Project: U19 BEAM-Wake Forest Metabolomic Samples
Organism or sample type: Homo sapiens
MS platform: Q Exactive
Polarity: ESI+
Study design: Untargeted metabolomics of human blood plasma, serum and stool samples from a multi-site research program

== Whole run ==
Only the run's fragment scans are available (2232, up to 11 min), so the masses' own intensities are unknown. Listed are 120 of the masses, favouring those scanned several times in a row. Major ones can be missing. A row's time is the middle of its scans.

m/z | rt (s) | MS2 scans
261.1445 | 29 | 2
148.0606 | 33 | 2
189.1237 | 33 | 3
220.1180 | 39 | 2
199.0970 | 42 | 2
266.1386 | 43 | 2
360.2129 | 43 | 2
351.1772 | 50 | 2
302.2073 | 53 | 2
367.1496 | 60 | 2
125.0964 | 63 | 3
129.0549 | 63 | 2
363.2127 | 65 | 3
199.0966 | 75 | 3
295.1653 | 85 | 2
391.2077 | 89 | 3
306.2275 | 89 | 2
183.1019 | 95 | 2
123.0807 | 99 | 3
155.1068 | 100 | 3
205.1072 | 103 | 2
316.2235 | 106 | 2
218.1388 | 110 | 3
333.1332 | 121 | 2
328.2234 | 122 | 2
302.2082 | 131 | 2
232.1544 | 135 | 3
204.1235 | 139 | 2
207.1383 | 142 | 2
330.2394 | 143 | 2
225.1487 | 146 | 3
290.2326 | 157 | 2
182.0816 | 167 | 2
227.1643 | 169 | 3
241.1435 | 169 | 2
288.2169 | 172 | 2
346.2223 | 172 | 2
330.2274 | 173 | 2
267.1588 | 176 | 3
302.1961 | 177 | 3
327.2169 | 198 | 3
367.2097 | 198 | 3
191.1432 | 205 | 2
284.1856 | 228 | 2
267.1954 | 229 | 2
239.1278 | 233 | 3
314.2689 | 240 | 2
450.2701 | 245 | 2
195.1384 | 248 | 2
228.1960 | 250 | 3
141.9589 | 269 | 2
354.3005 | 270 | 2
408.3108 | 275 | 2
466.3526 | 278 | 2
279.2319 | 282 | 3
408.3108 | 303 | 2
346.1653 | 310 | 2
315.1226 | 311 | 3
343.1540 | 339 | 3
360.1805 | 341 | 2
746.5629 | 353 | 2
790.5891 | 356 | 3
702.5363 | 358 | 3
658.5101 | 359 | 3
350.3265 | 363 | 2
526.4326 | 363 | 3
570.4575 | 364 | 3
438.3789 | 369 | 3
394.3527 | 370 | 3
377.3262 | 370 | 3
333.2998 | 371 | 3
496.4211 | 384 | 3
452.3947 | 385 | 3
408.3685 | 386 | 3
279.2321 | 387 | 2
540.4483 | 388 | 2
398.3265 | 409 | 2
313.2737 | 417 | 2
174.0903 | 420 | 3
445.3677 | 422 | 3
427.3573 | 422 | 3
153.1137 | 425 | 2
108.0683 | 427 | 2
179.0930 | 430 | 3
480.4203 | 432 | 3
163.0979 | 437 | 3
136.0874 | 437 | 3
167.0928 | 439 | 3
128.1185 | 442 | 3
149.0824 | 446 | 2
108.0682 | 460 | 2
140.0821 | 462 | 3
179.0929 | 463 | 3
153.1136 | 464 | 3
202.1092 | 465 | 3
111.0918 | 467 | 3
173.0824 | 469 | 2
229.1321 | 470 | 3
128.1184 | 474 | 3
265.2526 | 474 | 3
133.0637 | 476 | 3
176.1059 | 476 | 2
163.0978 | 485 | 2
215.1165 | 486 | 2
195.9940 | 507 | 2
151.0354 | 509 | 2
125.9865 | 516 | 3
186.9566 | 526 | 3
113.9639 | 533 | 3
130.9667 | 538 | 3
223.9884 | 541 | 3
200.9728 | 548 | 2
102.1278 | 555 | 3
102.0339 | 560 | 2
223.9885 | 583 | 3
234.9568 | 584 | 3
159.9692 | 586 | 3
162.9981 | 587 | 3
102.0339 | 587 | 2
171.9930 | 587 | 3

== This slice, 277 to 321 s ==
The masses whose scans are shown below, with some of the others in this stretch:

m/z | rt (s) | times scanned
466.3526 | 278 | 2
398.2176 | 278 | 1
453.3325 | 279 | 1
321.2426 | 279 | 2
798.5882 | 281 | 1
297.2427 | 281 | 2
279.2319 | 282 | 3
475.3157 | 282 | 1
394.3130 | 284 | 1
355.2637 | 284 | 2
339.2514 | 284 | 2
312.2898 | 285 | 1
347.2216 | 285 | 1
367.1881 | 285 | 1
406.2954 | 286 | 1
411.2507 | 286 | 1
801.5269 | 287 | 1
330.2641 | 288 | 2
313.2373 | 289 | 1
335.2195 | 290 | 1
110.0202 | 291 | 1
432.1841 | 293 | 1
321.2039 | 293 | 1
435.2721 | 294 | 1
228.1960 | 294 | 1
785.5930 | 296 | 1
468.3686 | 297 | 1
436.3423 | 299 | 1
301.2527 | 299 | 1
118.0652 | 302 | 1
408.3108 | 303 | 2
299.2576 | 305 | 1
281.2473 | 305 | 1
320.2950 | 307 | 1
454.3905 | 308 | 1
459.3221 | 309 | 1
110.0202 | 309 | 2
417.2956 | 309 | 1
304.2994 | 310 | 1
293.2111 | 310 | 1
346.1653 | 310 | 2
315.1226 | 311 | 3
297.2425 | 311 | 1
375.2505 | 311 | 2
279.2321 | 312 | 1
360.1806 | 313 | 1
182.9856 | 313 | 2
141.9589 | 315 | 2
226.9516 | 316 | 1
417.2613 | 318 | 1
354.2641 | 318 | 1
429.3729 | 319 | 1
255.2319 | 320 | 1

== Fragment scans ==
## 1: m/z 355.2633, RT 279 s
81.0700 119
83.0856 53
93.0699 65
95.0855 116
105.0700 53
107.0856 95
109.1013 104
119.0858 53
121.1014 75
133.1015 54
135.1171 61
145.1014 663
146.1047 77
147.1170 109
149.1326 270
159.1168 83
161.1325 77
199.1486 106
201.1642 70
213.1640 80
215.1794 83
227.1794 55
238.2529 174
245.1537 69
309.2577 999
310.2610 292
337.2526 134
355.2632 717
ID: Ion formula C24H35O2+; adduct and structure open. Possibly formed in the source. Estimated probability 1.00.
Assigned peaks: m/z 81.0700 C6H9+; m/z 83.0856 C6H11+; m/z 93.0699 C7H9+; m/z 95.0855 C7H11+; m/z 105.0700 C8H9+; m/z 107.0856 C8H11+; m/z 109.1013 C8H13+; m/z 119.0858 C9H11+; m/z 121.1014 C9H13+; m/z 133.1015 C10H13+; m/z 135.1171 C10H15+; m/z 145.1014 C11H13+; m/z 147.1170 C11H15+; m/z 149.1326 C11H17+; m/z 159.1168 C12H15+; m/z 161.1325 C12H17+; m/z 199.1486 C15H19+; m/z 201.1642 C15H21+; m/z 213.1640 C16H21+; m/z 215.1794 C16H23+; m/z 227.1794 C17H23+; m/z 245.1537 C16H21O2+; m/z 309.2577 C23H33+; m/z 337.2526 C24H33O+; m/z 355.2632 C24H35O2+ precursor

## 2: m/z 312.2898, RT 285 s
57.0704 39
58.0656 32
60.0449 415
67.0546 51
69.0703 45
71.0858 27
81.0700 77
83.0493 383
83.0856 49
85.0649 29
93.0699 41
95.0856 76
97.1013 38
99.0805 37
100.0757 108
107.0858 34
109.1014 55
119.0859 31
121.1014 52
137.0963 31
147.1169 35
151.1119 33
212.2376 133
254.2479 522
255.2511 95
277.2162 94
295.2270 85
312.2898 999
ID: Tentative composition C19H38NO2+. Estimated probability 0.77.
Assigned peaks: m/z 57.0704 C4H9+; m/z 58.0656 C3H8N+; m/z 60.0449 C2H6NO+; m/z 67.0546 C5H7+; m/z 69.0703 C5H9+; m/z 71.0858 C5H11+; m/z 81.0700 C6H9+; m/z 83.0493 C5H7O+; m/z 83.0856 C6H11+; m/z 85.0649 C5H9O+; m/z 93.0699 C7H9+; m/z 95.0856 C7H11+; m/z 97.1013 C7H13+; m/z 99.0805 C6H11O+; m/z 100.0757 C5H10NO+; m/z 107.0858 C8H11+; m/z 109.1014 C8H13+; m/z 119.0859 C9H11+; m/z 121.1014 C9H13+; m/z 137.0963 C9H13O+; m/z 147.1169 C11H15+; m/z 151.1119 C10H15O+; m/z 212.2376 C14H30N+; m/z 254.2479 C16H32NO+; m/z 312.2898 C19H38NO2+ precursor

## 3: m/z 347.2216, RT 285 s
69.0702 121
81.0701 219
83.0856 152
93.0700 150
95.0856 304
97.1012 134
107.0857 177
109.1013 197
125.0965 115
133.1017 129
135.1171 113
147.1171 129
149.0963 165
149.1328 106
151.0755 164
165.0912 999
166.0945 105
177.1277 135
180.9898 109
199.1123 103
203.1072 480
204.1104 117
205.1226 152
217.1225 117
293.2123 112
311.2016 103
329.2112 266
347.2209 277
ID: Likely formula C21H30O4 ([M+H]+, ion C21H31O4+). Estimated probability 0.83.
Assigned peaks: m/z 69.0702 C5H9+; m/z 81.0701 C6H9+; m/z 83.0856 C6H11+; m/z 93.0700 C7H9+; m/z 95.0856 C7H11+; m/z 97.1012 C7H13+; m/z 107.0857 C8H11+; m/z 109.1013 C8H13+; m/z 125.0965 C8H13O+; m/z 133.1017 C10H13+; m/z 135.1171 C10H15+; m/z 147.1171 C11H15+; m/z 149.0963 C10H13O+; m/z 149.1328 C11H17+; m/z 151.0755 C9H11O2+; m/z 165.0912 C10H13O2+; m/z 177.1277 C12H17O+; m/z 199.1123 C14H15O+; m/z 203.1072 C13H15O2+; m/z 205.1226 C13H17O2+; m/z 217.1225 C14H17O2+; m/z 293.2123 C18H29O3+; m/z 311.2016 C21H27O2+; m/z 329.2112 C21H29O3+; m/z 347.2209 C21H31O4+ precursor
Chance of each structure for C21H30O4 [M+H]+: Cc1c(C)c2c(c(C)c1O)C=CC(C)(CCCC(C)CCC(=O)O)O2 (in silico), p=15%; something else, p=85%

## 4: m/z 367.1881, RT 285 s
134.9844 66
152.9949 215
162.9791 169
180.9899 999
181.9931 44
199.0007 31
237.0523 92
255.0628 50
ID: Likely formula C16H31O7P ([M+H]+, ion C16H32O7P+). Estimated probability 0.94.
Assigned peaks: m/z 134.9844 C3H4O4P+; m/z 152.9949 C3H6O5P+; m/z 162.9791 C4H4O5P+; m/z 180.9899 C4H6O6P+; m/z 237.0523 C8H14O6P+; m/z 255.0628 C8H16O7P+
Chance of each structure for C16H31O7P [M+H]+: CCCCOC(=O)CC(C(=O)O)P(=O)(OCCCC)OCCCC (in silico), p=7%; CCCCOC(=O)CC(C(=O)OCCCC)P(=O)(OCC)OCC (in silico), p=5%; something else, p=88%

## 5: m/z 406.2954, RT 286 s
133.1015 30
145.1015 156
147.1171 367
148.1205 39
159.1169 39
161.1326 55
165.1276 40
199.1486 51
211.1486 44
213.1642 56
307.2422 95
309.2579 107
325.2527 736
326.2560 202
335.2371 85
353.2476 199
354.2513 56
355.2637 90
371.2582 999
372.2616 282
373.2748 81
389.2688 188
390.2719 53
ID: Ion formula C24H40NO4+; adduct and structure open. Estimated probability 1.00.
Assigned peaks: m/z 145.1015 C11H13+; m/z 147.1171 C11H15+; m/z 161.1326 C12H17+; m/z 199.1486 C15H19+; m/z 211.1486 C16H19+; m/z 213.1642 C16H21+; m/z 307.2422 C23H31+; m/z 309.2579 C23H33+; m/z 325.2527 C23H33O+; m/z 335.2371 C24H31O+; m/z 353.2476 C24H33O2+; m/z 371.2582 C24H35O3+; m/z 389.2688 C24H37O4+

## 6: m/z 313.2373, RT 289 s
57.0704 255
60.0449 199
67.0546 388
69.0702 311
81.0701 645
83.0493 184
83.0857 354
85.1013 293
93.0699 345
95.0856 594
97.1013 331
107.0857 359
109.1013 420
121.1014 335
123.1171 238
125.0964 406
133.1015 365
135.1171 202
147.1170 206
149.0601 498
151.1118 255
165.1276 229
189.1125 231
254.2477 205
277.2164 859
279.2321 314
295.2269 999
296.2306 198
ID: Ion formula C18H33O4+; adduct and structure open. Estimated probability 1.00.
Assigned peaks: m/z 57.0704 C4H9+; m/z 67.0546 C5H7+; m/z 69.0702 C5H9+; m/z 81.0701 C6H9+; m/z 83.0493 C5H7O+; m/z 83.0857 C6H11+; m/z 85.1013 C6H13+; m/z 93.0699 C7H9+; m/z 95.0856 C7H11+; m/z 97.1013 C7H13+; m/z 107.0857 C8H11+; m/z 109.1013 C8H13+; m/z 121.1014 C9H13+; m/z 123.1171 C9H15+; m/z 125.0964 C8H13O+; m/z 133.1015 C10H13+; m/z 135.1171 C10H15+; m/z 147.1170 C11H15+; m/z 149.0601 C9H9O2+; m/z 151.1118 C10H15O+; m/z 165.1276 C11H17O+; m/z 189.1125 C9H17O4+; m/z 277.2164 C18H29O2+; m/z 295.2269 C18H31O3+

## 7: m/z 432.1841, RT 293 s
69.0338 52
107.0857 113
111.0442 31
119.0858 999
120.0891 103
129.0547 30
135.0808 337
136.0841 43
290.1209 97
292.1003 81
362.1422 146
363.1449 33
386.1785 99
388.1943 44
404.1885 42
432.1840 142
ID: Tentative formulas, best first: C23H30NO5S+, score 0.60. If right, neutral C23H29NO5S, [M+H]+. If C23H30NO5S+: fragment formulas: 404.1885 C22H30NO4S+, 388.1943 C22H30NO3S+, 386.1785 C22H28NO3S+, 362.1422 C19H24NO4S+, 292.1003 C15H18NO3S+, 290.1209 C16H20NO2S+, 135.0808 C9H11O+, 119.0858 C9H11+, 107.0857 C8H11+, 69.0338 C4H5O+. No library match.

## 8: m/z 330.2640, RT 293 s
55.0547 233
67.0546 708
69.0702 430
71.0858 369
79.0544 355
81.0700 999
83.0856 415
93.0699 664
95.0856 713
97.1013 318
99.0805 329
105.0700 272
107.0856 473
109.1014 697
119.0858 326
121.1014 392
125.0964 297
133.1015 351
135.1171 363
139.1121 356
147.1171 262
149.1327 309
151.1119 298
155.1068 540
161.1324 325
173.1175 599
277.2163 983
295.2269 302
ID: Likely formula C18H32O4 ([M+NH4]+, ion C18H36NO4+). Estimated probability 0.98.
Assigned peaks: m/z 55.0547 C4H7+; m/z 67.0546 C5H7+; m/z 69.0702 C5H9+; m/z 71.0858 C5H11+; m/z 79.0544 C6H7+; m/z 81.0700 C6H9+; m/z 83.0856 C6H11+; m/z 93.0699 C7H9+; m/z 95.0856 C7H11+; m/z 97.1013 C7H13+; m/z 99.0805 C6H11O+; m/z 105.0700 C8H9+; m/z 107.0856 C8H11+; m/z 109.1014 C8H13+; m/z 119.0858 C9H11+; m/z 121.1014 C9H13+; m/z 125.0964 C8H13O+; m/z 133.1015 C10H13+; m/z 135.1171 C10H15+; m/z 139.1121 C9H15O+; m/z 147.1171 C11H15+; m/z 149.1327 C11H17+; m/z 151.1119 C10H15O+; m/z 155.1068 C9H15O2+; m/z 161.1324 C12H17+; m/z 173.1175 C9H17O3+; m/z 277.2163 C18H29O2+; m/z 295.2269 C18H31O3+

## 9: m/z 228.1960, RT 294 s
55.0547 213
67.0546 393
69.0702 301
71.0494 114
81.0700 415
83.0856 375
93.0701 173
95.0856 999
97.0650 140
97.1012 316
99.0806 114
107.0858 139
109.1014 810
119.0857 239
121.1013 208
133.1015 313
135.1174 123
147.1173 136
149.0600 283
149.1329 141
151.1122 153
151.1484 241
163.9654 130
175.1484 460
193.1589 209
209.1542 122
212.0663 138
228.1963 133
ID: Ion formula C13H26NO2+; adduct and structure open. Estimated probability 1.00.
Assigned peaks: m/z 55.0547 C4H7+; m/z 67.0546 C5H7+; m/z 69.0702 C5H9+; m/z 71.0494 C4H7O+; m/z 81.0700 C6H9+; m/z 83.0856 C6H11+; m/z 93.0701 C7H9+; m/z 95.0856 C7H11+; m/z 97.0650 C6H9O+; m/z 97.1012 C7H13+; m/z 99.0806 C6H11O+; m/z 107.0858 C8H11+; m/z 109.1014 C8H13+; m/z 119.0857 C9H11+; m/z 121.1013 C9H13+; m/z 133.1015 C10H13+; m/z 135.1174 C10H15+; m/z 147.1173 C11H15+; m/z 149.1329 C11H17+; m/z 151.1122 C10H15O+; m/z 151.1484 C11H19+; m/z 175.1484 C13H19+; m/z 193.1589 C13H21O+; m/z 228.1963 C13H26NO2+ precursor

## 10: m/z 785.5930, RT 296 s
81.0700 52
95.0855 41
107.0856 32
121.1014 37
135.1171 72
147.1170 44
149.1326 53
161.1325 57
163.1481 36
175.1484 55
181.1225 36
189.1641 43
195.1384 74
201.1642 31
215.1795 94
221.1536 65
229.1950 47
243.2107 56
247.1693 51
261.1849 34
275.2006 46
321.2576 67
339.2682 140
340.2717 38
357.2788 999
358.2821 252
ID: Ion formula C48H81O8+; adduct and structure open. Estimated probability 1.00.
Assigned peaks: m/z 81.0700 C6H9+; m/z 95.0855 C7H11+; m/z 135.1171 C10H15+; m/z 147.1170 C11H15+; m/z 149.1326 C11H17+; m/z 161.1325 C12H17+; m/z 175.1484 C13H19+; m/z 189.1641 C14H21+; m/z 195.1384 C12H19O2+; m/z 215.1795 C16H23+; m/z 221.1536 C14H21O2+; m/z 229.1950 C17H25+; m/z 243.2107 C18H27+; m/z 247.1693 C16H23O2+; m/z 275.2006 C18H27O2+; m/z 321.2576 C24H33+; m/z 339.2682 C24H35O+; m/z 357.2788 C24H37O2+

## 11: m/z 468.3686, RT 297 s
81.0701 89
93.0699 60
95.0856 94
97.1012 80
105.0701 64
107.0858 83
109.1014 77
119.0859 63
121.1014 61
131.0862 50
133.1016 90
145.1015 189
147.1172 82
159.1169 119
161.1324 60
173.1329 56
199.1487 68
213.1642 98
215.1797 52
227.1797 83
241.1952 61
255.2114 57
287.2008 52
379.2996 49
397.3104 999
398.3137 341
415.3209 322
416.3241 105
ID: [M+NH4]+, C27H46O5, CC(CCCC(C)C1CCC2C3C(O)CC4CC(O)CCC4(C)C3CC(O)C12C)C(=O)O, trihydroxycholestanoic acid [level 2].
Assigned peaks: m/z 81.0701 C6H9+; m/z 93.0699 C7H9+; m/z 95.0856 C7H11+; m/z 97.1012 C7H13+; m/z 105.0701 C8H9+; m/z 107.0858 C8H11+; m/z 109.1014 C8H13+; m/z 119.0859 C9H11+; m/z 121.1014 C9H13+; m/z 131.0862 C10H11+; m/z 133.1016 C10H13+; m/z 145.1015 C11H13+; m/z 147.1172 C11H15+; m/z 159.1169 C12H15+; m/z 161.1324 C12H17+; m/z 173.1329 C13H17+; m/z 199.1487 C15H19+; m/z 213.1642 C16H21+; m/z 215.1797 C16H23+; m/z 227.1797 C17H23+; m/z 241.1952 C18H25+; m/z 255.2114 C19H27+; m/z 379.2996 C27H39O+; m/z 397.3104 C27H41O2+; m/z 415.3209 C27H43O3+

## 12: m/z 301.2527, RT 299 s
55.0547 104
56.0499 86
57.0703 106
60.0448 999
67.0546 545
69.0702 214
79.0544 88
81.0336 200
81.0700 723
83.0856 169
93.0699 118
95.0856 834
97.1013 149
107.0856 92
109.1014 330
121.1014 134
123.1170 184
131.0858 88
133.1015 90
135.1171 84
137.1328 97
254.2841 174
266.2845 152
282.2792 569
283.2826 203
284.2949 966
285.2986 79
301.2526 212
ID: Ion formula C21H33O+; adduct and structure open. Estimated probability 0.99.
Assigned peaks: m/z 55.0547 C4H7+; m/z 57.0703 C4H9+; m/z 67.0546 C5H7+; m/z 69.0702 C5H9+; m/z 79.0544 C6H7+; m/z 81.0336 C5H5O+; m/z 81.0700 C6H9+; m/z 83.0856 C6H11+; m/z 93.0699 C7H9+; m/z 95.0856 C7H11+; m/z 97.1013 C7H13+; m/z 107.0856 C8H11+; m/z 109.1014 C8H13+; m/z 121.1014 C9H13+; m/z 123.1170 C9H15+; m/z 131.0858 C10H11+; m/z 133.1015 C10H13+; m/z 135.1171 C10H15+; m/z 137.1328 C10H17+; m/z 301.2526 C21H33O+ precursor

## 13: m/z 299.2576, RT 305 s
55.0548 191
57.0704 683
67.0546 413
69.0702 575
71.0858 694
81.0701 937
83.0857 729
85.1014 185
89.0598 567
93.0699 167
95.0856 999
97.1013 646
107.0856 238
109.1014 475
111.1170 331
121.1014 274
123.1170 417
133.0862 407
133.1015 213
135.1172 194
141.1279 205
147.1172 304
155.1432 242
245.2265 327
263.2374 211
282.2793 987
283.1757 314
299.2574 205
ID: Ion formula C18H35O3+; adduct and structure open. Estimated probability 1.00.
Assigned peaks: m/z 55.0548 C4H7+; m/z 57.0704 C4H9+; m/z 67.0546 C5H7+; m/z 69.0702 C5H9+; m/z 71.0858 C5H11+; m/z 81.0701 C6H9+; m/z 83.0857 C6H11+; m/z 85.1014 C6H13+; m/z 93.0699 C7H9+; m/z 95.0856 C7H11+; m/z 97.1013 C7H13+; m/z 107.0856 C8H11+; m/z 109.1014 C8H13+; m/z 111.1170 C8H15+; m/z 121.1014 C9H13+; m/z 123.1170 C9H15+; m/z 133.1015 C10H13+; m/z 135.1172 C10H15+; m/z 141.1279 C9H17O+; m/z 147.1172 C11H15+; m/z 155.1432 C10H19O+; m/z 245.2265 C18H29+; m/z 263.2374 C18H31O+; m/z 299.2574 C18H35O3+ precursor

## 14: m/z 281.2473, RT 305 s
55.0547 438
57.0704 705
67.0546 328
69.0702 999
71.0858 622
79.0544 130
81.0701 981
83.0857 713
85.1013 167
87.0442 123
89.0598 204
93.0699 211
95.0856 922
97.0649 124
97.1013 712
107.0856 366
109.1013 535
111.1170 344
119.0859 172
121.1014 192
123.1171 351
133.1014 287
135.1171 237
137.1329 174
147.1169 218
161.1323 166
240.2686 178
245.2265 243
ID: Ion formula C18H33O2+; adduct and structure open. Estimated probability 1.00.
Assigned peaks: m/z 55.0547 C4H7+; m/z 57.0704 C4H9+; m/z 67.0546 C5H7+; m/z 69.0702 C5H9+; m/z 71.0858 C5H11+; m/z 79.0544 C6H7+; m/z 81.0701 C6H9+; m/z 83.0857 C6H11+; m/z 85.1013 C6H13+; m/z 87.0442 C4H7O2+; m/z 93.0699 C7H9+; m/z 95.0856 C7H11+; m/z 97.0649 C6H9O+; m/z 97.1013 C7H13+; m/z 107.0856 C8H11+; m/z 109.1013 C8H13+; m/z 111.1170 C8H15+; m/z 119.0859 C9H11+; m/z 121.1014 C9H13+; m/z 123.1171 C9H15+; m/z 133.1014 C10H13+; m/z 135.1171 C10H15+; m/z 137.1329 C10H17+; m/z 147.1169 C11H15+; m/z 245.2265 C18H29+

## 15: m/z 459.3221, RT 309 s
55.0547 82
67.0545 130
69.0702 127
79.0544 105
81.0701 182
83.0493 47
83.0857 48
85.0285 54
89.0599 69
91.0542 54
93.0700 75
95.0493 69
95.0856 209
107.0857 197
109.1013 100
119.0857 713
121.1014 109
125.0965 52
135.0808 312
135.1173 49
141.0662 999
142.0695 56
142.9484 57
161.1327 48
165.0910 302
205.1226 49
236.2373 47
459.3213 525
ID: Tentative formulas, best first: C27H43N2O4+, score 0.81. If right, neutral C27H42N2O4, [M+H]+. If C27H43N2O4+: fragment formulas: 236.2373 C16H30N+, 205.1226 C13H17O2+, 165.0910 C10H13O2+, 161.1327 C12H17+, 141.0662 C6H9N2O2+, 135.1173 C10H15+, 135.0808 C9H11O+, 125.0965 C8H13O+, 121.1014 C9H13+, 119.0857 C9H11+, 109.1013 C8H13+, 107.0857 C8H11+, 95.0856 C7H11+, 95.0493 C6H7O+, 93.0700 C7H9+, 91.0542 C7H7+, 85.0285 C4H5O2+, 83.0857 C6H11+, 83.0493 C5H7O+, 81.0701 C6H9+, 79.0544 C6H7+, 69.0702 C5H9+, 67.0545 C5H7+, 55.0547 C4H7+. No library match.

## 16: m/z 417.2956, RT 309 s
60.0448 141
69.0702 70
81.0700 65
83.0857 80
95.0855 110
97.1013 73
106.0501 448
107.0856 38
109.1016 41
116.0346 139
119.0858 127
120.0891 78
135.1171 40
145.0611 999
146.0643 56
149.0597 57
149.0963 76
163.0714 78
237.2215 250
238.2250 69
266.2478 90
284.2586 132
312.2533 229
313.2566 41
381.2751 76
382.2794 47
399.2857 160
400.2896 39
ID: Likely formula C21H40N2O6 ([M+H]+, ion C21H41N2O6+). Estimated probability 0.98.
Assigned peaks: m/z 60.0448 C2H6NO+; m/z 69.0702 C5H9+; m/z 81.0700 C6H9+; m/z 83.0857 C6H11+; m/z 95.0855 C7H11+; m/z 97.1013 C7H13+; m/z 106.0501 C3H8NO3+; m/z 109.1016 C8H13+; m/z 116.0346 C4H6NO3+; m/z 119.0858 C9H11+; m/z 145.0611 C5H9N2O3+; m/z 149.0597 C9H9O2+; m/z 149.0963 C10H13O+; m/z 163.0714 C5H11N2O4+; m/z 237.2215 C16H29O+; m/z 266.2478 C17H32NO+; m/z 284.2586 C17H34NO2+; m/z 312.2533 C18H34NO3+; m/z 381.2751 C21H37N2O4+; m/z 399.2857 C21H39N2O5+
Chance of each structure for C21H40N2O6 [M+H]+: CCCCCCCCCCCCCC(O)CC(=O)NCC(=O)NC(CO)C(=O)O (in silico), p=15%; CC(C)CCCCCCCCCCC(O)CC(=O)NCC(=O)NC(CO)C(=O)O (in silico), p=6%; something else, p=79%

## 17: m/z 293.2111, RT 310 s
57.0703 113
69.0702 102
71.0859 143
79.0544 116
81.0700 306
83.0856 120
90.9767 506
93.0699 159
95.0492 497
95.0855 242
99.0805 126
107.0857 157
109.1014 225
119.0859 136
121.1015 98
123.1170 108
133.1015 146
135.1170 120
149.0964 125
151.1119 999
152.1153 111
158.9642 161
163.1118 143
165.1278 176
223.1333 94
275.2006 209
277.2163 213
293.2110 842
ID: Ion formula C18H29O3+; adduct and structure open. Estimated probability 1.00.
Assigned peaks: m/z 57.0703 C4H9+; m/z 69.0702 C5H9+; m/z 71.0859 C5H11+; m/z 79.0544 C6H7+; m/z 81.0700 C6H9+; m/z 83.0856 C6H11+; m/z 93.0699 C7H9+; m/z 95.0492 C6H7O+; m/z 95.0855 C7H11+; m/z 99.0805 C6H11O+; m/z 107.0857 C8H11+; m/z 109.1014 C8H13+; m/z 119.0859 C9H11+; m/z 121.1015 C9H13+; m/z 123.1170 C9H15+; m/z 133.1015 C10H13+; m/z 135.1170 C10H15+; m/z 149.0964 C10H13O+; m/z 151.1119 C10H15O+; m/z 163.1118 C11H15O+; m/z 165.1278 C11H17O+; m/z 223.1333 C13H19O3+; m/z 275.2006 C18H27O2+; m/z 293.2110 C18H29O3+ precursor

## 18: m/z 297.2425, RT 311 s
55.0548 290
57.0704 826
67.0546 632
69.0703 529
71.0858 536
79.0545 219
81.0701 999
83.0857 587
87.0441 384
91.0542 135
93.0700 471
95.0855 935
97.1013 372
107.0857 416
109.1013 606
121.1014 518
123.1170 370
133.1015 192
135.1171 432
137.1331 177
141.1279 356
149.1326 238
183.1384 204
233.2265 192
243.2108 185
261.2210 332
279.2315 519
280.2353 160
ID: Tentatively the lipid FA 18:1;O2 (C18H34O4, [M+H-H2O]+). Estimated probability 0.53.
Assigned peaks: m/z 55.0548 C4H7+; m/z 57.0704 C4H9+; m/z 67.0546 C5H7+; m/z 69.0703 C5H9+; m/z 71.0858 C5H11+; m/z 79.0545 C6H7+; m/z 81.0701 C6H9+; m/z 83.0857 C6H11+; m/z 87.0441 C4H7O2+; m/z 91.0542 C7H7+; m/z 93.0700 C7H9+; m/z 95.0855 C7H11+; m/z 97.1013 C7H13+; m/z 107.0857 C8H11+; m/z 109.1013 C8H13+; m/z 121.1014 C9H13+; m/z 123.1170 C9H15+; m/z 133.1015 C10H13+; m/z 135.1171 C10H15+; m/z 137.1331 C10H17+; m/z 141.1279 C9H17O+; m/z 149.1326 C11H17+; m/z 183.1384 C11H19O2+; m/z 233.2265 C17H29+; m/z 243.2108 C18H27+; m/z 261.2210 C18H29O+; m/z 279.2315 C18H31O2+

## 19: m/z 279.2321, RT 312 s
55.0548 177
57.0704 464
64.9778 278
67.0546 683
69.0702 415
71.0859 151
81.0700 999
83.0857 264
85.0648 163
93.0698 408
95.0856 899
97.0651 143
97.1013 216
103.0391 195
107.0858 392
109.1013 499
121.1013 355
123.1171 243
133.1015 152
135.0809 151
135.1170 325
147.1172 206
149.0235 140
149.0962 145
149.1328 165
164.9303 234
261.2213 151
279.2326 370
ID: Appears at about the same time as scan 18, and together they fit one molecule, C18H34O4, as [M+H-H2O]+ there and [M+H-2H2O]+ here. So this ion is probably C18H31O2+.
Assigned peaks: m/z 55.0548 C4H7+; m/z 57.0704 C4H9+; m/z 67.0546 C5H7+; m/z 69.0702 C5H9+; m/z 71.0859 C5H11+; m/z 81.0700 C6H9+; m/z 83.0857 C6H11+; m/z 85.0648 C5H9O+; m/z 93.0698 C7H9+; m/z 95.0856 C7H11+; m/z 97.0651 C6H9O+; m/z 97.1013 C7H13+; m/z 107.0858 C8H11+; m/z 109.1013 C8H13+; m/z 121.1013 C9H13+; m/z 123.1171 C9H15+; m/z 133.1015 C10H13+; m/z 135.0809 C9H11O+; m/z 135.1170 C10H15+; m/z 147.1172 C11H15+; m/z 149.0962 C10H13O+; m/z 149.1328 C11H17+; m/z 261.2213 C18H29O+; m/z 279.2326 C18H31O2+ precursor

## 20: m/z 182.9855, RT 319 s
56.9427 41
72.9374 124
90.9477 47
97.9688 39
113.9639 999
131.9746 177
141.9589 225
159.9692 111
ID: Likely inorganic or metal-containing ion. Estimated probability 0.80.

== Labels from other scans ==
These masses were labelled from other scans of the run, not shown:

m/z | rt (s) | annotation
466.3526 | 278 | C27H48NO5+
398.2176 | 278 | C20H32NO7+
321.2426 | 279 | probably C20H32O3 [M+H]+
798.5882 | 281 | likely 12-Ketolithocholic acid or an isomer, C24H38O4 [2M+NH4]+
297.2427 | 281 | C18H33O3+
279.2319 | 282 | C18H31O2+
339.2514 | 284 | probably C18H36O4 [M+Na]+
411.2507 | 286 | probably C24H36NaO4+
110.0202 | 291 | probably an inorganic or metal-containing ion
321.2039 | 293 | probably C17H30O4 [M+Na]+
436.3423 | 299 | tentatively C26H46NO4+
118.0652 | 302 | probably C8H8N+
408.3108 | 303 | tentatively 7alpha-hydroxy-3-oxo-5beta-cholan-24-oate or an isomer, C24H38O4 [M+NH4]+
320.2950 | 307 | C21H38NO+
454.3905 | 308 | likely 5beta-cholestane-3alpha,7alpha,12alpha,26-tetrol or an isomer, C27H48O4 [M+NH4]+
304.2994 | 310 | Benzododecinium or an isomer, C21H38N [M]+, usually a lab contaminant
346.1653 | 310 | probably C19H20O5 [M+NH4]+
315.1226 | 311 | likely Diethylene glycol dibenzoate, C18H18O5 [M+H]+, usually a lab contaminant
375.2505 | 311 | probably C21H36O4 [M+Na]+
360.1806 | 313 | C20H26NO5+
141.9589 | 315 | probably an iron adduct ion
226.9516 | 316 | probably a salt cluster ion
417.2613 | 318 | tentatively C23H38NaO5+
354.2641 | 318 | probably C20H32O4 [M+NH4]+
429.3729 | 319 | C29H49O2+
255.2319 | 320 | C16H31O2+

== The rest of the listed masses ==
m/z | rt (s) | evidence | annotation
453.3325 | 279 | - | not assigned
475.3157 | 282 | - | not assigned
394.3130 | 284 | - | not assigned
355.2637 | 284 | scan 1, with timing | probably [M+H-2H2O]+ of the molecule that gives 798.5882 (likely 12-Ketolithocholic acid or an isomer)
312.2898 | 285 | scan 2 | tentatively C19H38NO2+
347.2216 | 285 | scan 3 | probably C21H30O4 [M+H]+
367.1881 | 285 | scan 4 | probably C16H31O7P [M+H]+
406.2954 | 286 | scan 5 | C24H40NO4+
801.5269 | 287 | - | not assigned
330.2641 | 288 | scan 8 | probably C18H32O4 [M+NH4]+
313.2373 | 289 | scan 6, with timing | probably [M+H]+ of the molecule that gives 330.2641 (C18H32O4)
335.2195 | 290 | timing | probably [M+Na]+ of the molecule that gives 330.2641 (C18H32O4)
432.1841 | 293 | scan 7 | not assigned
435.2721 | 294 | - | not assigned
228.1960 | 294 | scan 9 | C13H26NO2+
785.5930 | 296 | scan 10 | C48H81O8+
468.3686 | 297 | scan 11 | putatively trihydroxycholestanoic acid, C27H46O5 [M+NH4]+
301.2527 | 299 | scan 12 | C21H33O+
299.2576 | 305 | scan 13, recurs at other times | C18H35O3+ (perhaps background, or a peak's tail)
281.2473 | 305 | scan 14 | C18H33O2+
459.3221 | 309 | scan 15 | not assigned
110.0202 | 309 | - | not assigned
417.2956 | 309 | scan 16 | probably C21H40N2O6 [M+H]+
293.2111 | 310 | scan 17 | C18H29O3+
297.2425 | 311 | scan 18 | tentatively FA 18:1;O2, C18H34O4 [M+H-H2O]+
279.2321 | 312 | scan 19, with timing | probably [M+H-2H2O]+ of the molecule that gives 297.2425 (tentatively FA 18:1;O2)
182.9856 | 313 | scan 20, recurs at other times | probably an inorganic or metal-containing ion (perhaps background, or a peak's tail)

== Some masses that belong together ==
- At 281 s, 2 masses probably come from one molecule, likely 12-Ketolithocholic acid or an isomer (C24H38O4): 798.5882 [2M+NH4]+ and 355.2637 [M+H-2H2O]+.
- At 288 s, 3 masses probably come from one molecule, C18H32O4: 330.2641 [M+NH4]+, 313.2373 [M+H]+ and 335.2195 [M+Na]+.
- At 311 s, 2 masses probably come from one molecule, tentatively FA 18:1;O2 (C18H34O4): 297.2425 [M+H-H2O]+ and 279.2321 [M+H-2H2O]+.